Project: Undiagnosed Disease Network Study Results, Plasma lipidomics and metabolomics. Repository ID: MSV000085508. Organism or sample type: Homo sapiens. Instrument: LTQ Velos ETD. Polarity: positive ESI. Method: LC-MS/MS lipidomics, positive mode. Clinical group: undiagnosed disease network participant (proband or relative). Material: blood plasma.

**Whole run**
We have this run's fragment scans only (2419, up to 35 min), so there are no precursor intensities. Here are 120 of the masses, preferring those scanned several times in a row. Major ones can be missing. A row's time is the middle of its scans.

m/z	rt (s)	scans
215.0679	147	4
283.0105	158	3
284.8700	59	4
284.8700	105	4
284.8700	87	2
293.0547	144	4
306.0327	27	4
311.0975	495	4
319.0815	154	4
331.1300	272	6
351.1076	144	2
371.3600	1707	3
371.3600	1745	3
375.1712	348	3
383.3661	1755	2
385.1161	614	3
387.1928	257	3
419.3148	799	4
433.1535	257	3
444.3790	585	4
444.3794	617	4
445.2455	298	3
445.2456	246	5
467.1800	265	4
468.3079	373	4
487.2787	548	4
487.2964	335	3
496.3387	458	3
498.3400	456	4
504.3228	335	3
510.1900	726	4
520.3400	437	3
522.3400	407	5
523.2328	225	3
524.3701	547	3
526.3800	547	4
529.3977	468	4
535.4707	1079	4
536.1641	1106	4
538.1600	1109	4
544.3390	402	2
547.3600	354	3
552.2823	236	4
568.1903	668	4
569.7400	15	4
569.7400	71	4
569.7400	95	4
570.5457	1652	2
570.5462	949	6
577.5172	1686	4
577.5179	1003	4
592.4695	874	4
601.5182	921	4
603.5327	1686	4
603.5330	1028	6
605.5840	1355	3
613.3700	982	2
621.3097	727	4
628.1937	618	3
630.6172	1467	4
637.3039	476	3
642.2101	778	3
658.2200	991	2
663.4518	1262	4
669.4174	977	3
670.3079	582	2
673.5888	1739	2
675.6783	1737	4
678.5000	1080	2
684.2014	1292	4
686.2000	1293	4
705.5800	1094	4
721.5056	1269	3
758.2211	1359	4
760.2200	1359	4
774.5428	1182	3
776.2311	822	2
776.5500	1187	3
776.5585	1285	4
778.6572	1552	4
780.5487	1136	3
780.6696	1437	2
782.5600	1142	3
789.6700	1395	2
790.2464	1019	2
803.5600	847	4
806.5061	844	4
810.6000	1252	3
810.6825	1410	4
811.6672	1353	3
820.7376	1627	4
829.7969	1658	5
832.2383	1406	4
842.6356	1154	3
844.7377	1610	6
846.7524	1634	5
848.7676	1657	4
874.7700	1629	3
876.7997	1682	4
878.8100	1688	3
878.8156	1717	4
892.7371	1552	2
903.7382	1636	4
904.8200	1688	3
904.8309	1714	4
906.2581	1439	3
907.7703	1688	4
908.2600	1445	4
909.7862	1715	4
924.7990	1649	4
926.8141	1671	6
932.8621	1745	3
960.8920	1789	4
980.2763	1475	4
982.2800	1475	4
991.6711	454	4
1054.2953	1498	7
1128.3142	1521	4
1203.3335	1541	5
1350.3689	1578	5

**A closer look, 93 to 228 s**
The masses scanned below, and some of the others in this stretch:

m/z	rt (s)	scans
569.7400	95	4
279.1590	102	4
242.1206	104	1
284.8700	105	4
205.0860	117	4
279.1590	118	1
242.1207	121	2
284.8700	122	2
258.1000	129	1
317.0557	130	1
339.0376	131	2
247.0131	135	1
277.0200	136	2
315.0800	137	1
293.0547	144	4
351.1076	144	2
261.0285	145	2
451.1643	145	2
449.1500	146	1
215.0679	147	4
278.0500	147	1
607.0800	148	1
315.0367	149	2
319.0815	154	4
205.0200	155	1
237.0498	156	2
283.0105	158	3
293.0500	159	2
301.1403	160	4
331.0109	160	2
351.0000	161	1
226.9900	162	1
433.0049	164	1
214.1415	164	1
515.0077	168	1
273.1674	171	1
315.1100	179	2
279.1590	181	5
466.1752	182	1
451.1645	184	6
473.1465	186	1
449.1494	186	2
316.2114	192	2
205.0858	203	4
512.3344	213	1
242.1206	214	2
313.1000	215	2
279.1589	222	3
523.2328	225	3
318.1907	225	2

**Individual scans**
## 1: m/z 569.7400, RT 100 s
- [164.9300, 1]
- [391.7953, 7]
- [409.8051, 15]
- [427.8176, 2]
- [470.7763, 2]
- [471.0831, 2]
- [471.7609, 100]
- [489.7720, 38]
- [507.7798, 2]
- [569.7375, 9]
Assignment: Reads as inorganic or metal-containing ion. (p = 0.80)

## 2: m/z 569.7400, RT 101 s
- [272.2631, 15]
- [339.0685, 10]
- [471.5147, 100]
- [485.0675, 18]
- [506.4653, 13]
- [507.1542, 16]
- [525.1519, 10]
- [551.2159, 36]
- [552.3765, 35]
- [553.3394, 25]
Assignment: Reads as inorganic or metal-containing ion. This scan alone may not settle the call. (p = 0.78)

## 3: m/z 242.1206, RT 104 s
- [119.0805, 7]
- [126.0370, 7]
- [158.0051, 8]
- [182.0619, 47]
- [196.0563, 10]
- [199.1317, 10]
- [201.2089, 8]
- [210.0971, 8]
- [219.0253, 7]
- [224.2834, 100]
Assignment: Tentative composition C12H20NO2S+. This scan alone may not settle the call. Some main peaks are unassigned, so the spectrum may be mixed.

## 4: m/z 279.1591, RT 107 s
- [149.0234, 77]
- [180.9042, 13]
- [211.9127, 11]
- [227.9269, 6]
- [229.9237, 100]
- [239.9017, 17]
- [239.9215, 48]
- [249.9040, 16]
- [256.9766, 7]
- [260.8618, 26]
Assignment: Tentative composition C16H23O4+.

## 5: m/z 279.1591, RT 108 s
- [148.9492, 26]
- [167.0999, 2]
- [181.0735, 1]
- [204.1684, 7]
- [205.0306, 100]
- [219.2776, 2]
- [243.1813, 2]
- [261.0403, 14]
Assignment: Tentative composition C16H23O4+. This scan alone may not settle the call. Some main peaks are unassigned, so the spectrum may be mixed.

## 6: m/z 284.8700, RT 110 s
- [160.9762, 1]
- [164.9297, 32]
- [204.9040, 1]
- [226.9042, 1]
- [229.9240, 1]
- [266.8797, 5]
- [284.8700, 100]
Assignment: Reads as inorganic or metal-containing ion. (p = 0.80)

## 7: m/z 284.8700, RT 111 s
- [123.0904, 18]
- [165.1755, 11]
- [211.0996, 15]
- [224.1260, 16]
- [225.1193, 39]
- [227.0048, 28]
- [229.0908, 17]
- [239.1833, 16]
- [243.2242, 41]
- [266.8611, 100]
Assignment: Reads as inorganic or metal-containing ion. This scan alone may not settle the call. (p = 0.78)

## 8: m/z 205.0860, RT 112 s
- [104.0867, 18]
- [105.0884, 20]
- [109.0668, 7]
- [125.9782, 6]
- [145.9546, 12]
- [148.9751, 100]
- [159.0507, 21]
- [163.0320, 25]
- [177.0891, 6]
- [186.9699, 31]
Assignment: Tentative composition C12H13O3+. This scan alone may not settle the call. Some main peaks are unassigned, so the spectrum may be mixed.

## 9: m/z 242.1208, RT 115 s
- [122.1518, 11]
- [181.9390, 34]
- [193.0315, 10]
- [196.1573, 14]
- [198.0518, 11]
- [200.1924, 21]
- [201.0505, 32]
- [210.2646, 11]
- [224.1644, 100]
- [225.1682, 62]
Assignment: Tentative composition C12H20NO2S+. This scan alone may not settle the call. Some main peaks are unassigned, so the spectrum may be mixed.

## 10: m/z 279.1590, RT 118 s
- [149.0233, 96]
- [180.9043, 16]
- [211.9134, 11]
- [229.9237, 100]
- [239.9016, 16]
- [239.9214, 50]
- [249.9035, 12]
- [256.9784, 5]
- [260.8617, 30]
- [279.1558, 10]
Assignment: Tentative composition C16H23O4+.

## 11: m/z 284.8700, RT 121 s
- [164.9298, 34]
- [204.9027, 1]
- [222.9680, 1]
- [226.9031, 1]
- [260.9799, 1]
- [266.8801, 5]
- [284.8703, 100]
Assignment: Reads as inorganic or metal-containing ion. (p = 0.80)

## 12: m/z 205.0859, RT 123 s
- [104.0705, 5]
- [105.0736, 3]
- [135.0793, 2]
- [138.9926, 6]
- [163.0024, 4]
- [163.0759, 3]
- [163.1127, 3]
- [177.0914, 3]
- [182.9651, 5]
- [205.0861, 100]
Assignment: Tentative composition C12H13O3+. This scan alone may not settle the call.

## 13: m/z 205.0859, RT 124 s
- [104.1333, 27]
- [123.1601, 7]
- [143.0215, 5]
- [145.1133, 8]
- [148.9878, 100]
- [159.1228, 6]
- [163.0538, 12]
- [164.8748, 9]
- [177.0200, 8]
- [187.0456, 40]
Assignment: Tentative composition C12H13O3+. This scan alone may not settle the call. Some main peaks are unassigned, so the spectrum may be mixed.

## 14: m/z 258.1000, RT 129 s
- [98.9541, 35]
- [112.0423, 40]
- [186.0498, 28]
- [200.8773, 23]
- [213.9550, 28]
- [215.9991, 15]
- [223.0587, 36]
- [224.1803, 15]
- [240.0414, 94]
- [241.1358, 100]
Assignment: Losses from the precursor: C6H10O4 to 112.0423. Formula: undetermined. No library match.

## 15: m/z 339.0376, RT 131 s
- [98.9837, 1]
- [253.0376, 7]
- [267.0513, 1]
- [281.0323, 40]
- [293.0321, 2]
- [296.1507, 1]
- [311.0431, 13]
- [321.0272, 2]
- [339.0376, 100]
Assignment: Reads as metal adduct ion. (p = 0.63)

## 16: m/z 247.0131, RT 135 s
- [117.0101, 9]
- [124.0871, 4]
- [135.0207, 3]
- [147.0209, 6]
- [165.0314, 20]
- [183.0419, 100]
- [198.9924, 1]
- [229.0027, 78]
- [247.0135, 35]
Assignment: Ion C5H13O7P2+, likely [M+H]+ of C5H12O7P2; structure open.

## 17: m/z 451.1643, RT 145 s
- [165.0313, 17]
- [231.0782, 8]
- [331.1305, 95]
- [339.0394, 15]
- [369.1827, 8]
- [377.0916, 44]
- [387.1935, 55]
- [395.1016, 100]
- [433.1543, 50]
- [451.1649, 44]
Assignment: Losses from the precursor: H2O to 433.1543, C4H8 to 395.1016. Candidate ion formulas, none certain: C19H33O8P2+ 0.45. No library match.

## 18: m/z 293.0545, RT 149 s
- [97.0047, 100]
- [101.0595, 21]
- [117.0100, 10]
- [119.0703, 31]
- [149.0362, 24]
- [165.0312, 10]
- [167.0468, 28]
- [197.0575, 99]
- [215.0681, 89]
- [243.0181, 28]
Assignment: Reads as inorganic or metal-containing ion. This scan alone may not settle the call. (p = 0.78)

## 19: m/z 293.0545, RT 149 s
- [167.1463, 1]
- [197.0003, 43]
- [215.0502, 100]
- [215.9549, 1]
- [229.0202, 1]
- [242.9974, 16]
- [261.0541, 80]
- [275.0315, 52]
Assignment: Reads as inorganic or metal-containing ion. This scan alone may not settle the call. (p = 0.78)

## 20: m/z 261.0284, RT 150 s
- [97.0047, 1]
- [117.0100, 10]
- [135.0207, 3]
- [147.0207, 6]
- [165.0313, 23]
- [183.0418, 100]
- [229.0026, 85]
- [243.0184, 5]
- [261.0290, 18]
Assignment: Reads as metal adduct ion. (p = 0.72)

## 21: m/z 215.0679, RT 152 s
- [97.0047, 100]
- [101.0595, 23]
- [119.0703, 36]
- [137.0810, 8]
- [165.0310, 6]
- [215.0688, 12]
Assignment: Tentative composition C6H16O6P+. (p = 0.68). Likely class: Organic phosphonic acids and derivatives.
Annotated peaks:
97.0047: CH6O3P+
101.0595: C5H9O2+
119.0703: C5H11O3+ loss of CH5O3P
165.0310: C5H10O4P+
215.0688: C6H16O6P+ precursor

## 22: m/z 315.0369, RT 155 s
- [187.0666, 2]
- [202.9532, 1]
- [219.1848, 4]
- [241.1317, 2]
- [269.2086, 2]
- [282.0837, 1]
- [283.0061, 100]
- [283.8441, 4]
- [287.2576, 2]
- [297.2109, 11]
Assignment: Reads as inorganic or metal-containing ion. This scan alone may not settle the call. (p = 0.78)

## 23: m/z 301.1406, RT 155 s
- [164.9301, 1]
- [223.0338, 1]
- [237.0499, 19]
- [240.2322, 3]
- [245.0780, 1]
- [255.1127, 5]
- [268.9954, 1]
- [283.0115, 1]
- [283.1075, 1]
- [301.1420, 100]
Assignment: Ion formula C16H22NaO4+; adduct and structure open. This ion alone may not settle the call.

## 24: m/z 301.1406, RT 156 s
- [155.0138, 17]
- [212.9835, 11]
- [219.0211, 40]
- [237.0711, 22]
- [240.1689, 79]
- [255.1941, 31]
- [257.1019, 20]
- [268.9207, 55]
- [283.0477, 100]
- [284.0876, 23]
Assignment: Ion formula C16H22NaO4+; adduct and structure open. This ion alone may not settle the call. Some main peaks are unassigned, so the spectrum may be mixed.

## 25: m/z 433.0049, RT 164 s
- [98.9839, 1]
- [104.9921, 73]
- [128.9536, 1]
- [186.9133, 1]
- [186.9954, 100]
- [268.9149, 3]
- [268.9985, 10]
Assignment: Probably not a sample metabolite as such: salt cluster ion, C10H15O10Na6+. (p = 0.87)

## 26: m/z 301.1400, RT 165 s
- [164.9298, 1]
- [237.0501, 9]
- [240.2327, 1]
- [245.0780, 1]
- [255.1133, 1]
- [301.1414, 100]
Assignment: Ion formula C16H22NaO4+; adduct and structure open. This ion alone may not settle the call.

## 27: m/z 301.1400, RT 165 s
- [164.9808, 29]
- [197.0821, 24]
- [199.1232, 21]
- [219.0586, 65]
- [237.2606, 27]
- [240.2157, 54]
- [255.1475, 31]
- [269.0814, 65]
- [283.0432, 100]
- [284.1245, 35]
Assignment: Ion formula C16H22NaO4+; adduct and structure open. This ion alone may not settle the call. Some main peaks are unassigned, so the spectrum may be mixed.

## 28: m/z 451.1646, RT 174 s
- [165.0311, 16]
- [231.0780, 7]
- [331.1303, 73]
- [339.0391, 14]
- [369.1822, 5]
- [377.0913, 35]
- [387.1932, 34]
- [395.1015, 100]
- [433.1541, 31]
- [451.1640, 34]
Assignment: Losses from the precursor: H2O to 433.1541, C4H8 to 395.1015. Candidate ion formulas, none certain: C19H33O8P2+ 0.33. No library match.

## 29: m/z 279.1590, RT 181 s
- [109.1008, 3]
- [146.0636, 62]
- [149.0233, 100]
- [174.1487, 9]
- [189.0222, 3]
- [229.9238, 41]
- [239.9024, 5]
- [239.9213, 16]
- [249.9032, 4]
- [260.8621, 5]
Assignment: Tentative composition C16H23O4+.

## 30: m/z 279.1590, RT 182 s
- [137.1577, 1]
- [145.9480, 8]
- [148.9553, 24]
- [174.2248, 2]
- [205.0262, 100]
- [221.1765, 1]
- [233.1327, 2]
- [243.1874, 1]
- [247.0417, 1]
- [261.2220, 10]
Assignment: Ion formula C16H23O4+; adduct and structure open. This scan alone may not settle the call. Some main peaks are unassigned, so the spectrum may be mixed.

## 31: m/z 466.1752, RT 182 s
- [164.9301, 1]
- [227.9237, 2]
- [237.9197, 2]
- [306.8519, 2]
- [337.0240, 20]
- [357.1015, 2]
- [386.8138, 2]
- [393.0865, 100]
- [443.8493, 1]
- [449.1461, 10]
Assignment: Candidate ion formulas, none certain: C28H24N3O4+ 0.56. If right, neutral C28H23N3O4, [M+H]+. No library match.

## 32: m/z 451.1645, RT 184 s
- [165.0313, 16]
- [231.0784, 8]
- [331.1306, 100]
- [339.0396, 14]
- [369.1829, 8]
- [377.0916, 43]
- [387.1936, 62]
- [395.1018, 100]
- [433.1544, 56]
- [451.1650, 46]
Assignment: Losses from the precursor: H2O to 433.1544, C4H8 to 395.1018. Candidate ion formulas, none certain: C19H33O8P2+ 0.25. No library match.

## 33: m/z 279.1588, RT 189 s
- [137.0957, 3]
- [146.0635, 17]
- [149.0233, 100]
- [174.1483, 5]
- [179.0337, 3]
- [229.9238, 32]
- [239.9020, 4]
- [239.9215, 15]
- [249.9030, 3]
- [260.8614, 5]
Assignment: Tentatively Dibutyl phthalate, CCCCOC(=O)c1ccccc1C(=O)OCCCC or a related isomer (C16H22O4, [M+H]+). (p = 0.68).
Annotated peaks:
149.0233: C8H5O3+

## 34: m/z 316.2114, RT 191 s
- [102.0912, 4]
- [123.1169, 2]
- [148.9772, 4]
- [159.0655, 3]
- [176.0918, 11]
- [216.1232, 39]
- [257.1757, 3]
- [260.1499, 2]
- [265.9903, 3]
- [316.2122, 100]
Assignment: Ion C16H30NO5+, likely [M+H]+ of C16H29NO5; structure open. (p = 0.76).
Annotated peaks:
102.0912: C5H12NO+
123.1169: C9H15+
159.0655: C7H11O4+
176.0918: C7H14NO4+
216.1232: C10H18NO4+
260.1499: C12H22NO5+ loss of C4H8
316.2122: C16H30NO5+ precursor
Chance of each structure for C16H29NO5 [M+H]+:
COC(=O)CCC(=O)OCCN1C(C)(C)CC(O)CC1(C)C (0.37)
C=C(CC(=O)OC)OOCCN1C(C)(C)CC(O)CC1(C)C (0.17)
other (0.46)

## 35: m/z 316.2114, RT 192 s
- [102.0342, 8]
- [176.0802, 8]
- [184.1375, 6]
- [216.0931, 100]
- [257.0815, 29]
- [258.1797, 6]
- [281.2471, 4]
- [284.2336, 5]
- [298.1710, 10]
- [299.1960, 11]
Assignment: Tentative composition C16H30NO5+. This scan alone may not settle the call. Some main peaks are unassigned, so the spectrum may be mixed.

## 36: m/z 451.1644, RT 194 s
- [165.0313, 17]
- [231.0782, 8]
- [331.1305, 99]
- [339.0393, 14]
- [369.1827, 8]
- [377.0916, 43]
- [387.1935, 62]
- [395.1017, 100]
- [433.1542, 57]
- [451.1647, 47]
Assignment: Losses from the precursor: H2O to 433.1542, C4H8 to 395.1017. Candidate ion formulas, none certain: C19H33O8P2+ 0.36. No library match.

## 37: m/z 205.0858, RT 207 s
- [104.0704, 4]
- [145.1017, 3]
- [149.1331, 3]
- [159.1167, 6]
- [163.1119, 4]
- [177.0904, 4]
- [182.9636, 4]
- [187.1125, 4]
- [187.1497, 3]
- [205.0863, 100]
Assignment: Tentative composition C12H13O3+. This scan alone may not settle the call.

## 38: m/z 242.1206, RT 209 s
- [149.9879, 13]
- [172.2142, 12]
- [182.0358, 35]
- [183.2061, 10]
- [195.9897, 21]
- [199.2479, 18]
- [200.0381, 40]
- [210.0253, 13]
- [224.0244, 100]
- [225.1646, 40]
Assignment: Tentative composition C12H20NO2S+. This scan alone may not settle the call. Some main peaks are unassigned, so the spectrum may be mixed.

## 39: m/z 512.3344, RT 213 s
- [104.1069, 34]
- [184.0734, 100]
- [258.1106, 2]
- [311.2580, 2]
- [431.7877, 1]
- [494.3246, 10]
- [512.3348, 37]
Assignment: Tentatively the lipid LPC 16:0;O (C24H50NO8P, [M+H]+). (p = 0.99).
Annotated peaks:
104.1069: C5H14NO+
184.0734: C5H15NO4P+
494.3246: C24H49NO7P+ loss of H2O
512.3348: C24H51NO8P+ precursor

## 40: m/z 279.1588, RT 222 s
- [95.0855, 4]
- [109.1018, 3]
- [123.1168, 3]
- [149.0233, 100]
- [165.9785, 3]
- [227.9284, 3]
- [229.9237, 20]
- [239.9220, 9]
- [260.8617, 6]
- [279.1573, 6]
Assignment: Tentatively Dibutyl phthalate, CCCCOC(=O)c1ccccc1C(=O)OCCCC or a related isomer (C16H22O4, [M+H]+). (p = 0.67).
Annotated peaks:
149.0233: C8H5O3+
279.1573: C16H23O4+ precursor

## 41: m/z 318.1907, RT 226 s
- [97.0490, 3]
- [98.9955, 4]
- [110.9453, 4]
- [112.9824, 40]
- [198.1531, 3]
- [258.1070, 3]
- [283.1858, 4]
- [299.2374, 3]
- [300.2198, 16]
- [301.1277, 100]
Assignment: Tentative composition C15H28NO6+. This scan alone may not settle the call. Some main peaks are unassigned, so the spectrum may be mixed.

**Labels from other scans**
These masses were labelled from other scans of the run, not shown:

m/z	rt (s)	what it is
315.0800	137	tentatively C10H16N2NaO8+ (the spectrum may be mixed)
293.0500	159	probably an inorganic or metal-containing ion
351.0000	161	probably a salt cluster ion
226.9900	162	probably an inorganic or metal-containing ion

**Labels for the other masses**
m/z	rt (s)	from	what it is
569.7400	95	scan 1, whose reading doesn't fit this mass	not assigned
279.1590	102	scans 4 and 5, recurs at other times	tentatively C16H23O4+ (perhaps background, or a peak's tail)
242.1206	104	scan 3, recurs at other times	tentatively C12H20NO2S+ (the spectrum may be mixed) (perhaps background, or a peak's tail)
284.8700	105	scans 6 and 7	probably an inorganic or metal-containing ion
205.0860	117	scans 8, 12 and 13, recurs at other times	tentatively C12H13O3+ (the spectrum may be mixed) (perhaps background, or a peak's tail)
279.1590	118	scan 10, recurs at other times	tentatively C16H23O4+ (perhaps background, or a peak's tail)
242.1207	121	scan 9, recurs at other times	tentatively C12H20NO2S+ (the spectrum may be mixed) (perhaps background, or a peak's tail)
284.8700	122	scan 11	probably an inorganic or metal-containing ion
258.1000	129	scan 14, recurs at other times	not assigned (perhaps background, or a peak's tail)
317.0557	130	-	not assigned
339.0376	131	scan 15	probably a metal adduct ion
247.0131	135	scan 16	probably C5H12O7P2 [M+H]+
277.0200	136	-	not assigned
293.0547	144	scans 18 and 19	probably an inorganic or metal-containing ion
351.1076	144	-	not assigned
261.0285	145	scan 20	probably a metal adduct ion
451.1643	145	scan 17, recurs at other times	not assigned (perhaps background, or a peak's tail)
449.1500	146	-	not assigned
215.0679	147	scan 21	tentatively C6H16O6P+
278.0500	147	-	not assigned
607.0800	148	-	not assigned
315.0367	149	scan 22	probably an inorganic or metal-containing ion
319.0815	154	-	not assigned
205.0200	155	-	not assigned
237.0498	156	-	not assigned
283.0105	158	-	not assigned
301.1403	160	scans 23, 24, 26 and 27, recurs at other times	probably C16H22NaO4+ (perhaps background, or a peak's tail)
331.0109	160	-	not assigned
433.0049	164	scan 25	probably a salt cluster ion
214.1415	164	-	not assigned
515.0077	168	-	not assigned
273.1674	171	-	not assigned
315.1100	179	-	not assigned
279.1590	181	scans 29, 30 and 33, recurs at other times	tentatively Dibutyl phthalate or an isomer, C16H22O4 [M+H]+, usually a lab contaminant (perhaps background, or a peak's tail)
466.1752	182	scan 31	not assigned
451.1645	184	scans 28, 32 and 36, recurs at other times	not assigned (perhaps background, or a peak's tail)
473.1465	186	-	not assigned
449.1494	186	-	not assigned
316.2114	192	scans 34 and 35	probably C16H29NO5 [M+H]+
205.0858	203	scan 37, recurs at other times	tentatively C12H13O3+ (perhaps background, or a peak's tail)
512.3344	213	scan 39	tentatively LPC 16:0;O, C24H50NO8P [M+H]+
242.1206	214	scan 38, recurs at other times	tentatively C12H20NO2S+ (the spectrum may be mixed) (perhaps background, or a peak's tail)
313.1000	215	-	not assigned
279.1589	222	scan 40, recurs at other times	tentatively Dibutyl phthalate or an isomer, C16H22O4 [M+H]+, usually a lab contaminant (perhaps background, or a peak's tail)
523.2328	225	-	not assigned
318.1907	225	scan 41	tentatively C15H28NO6+ (the spectrum may be mixed)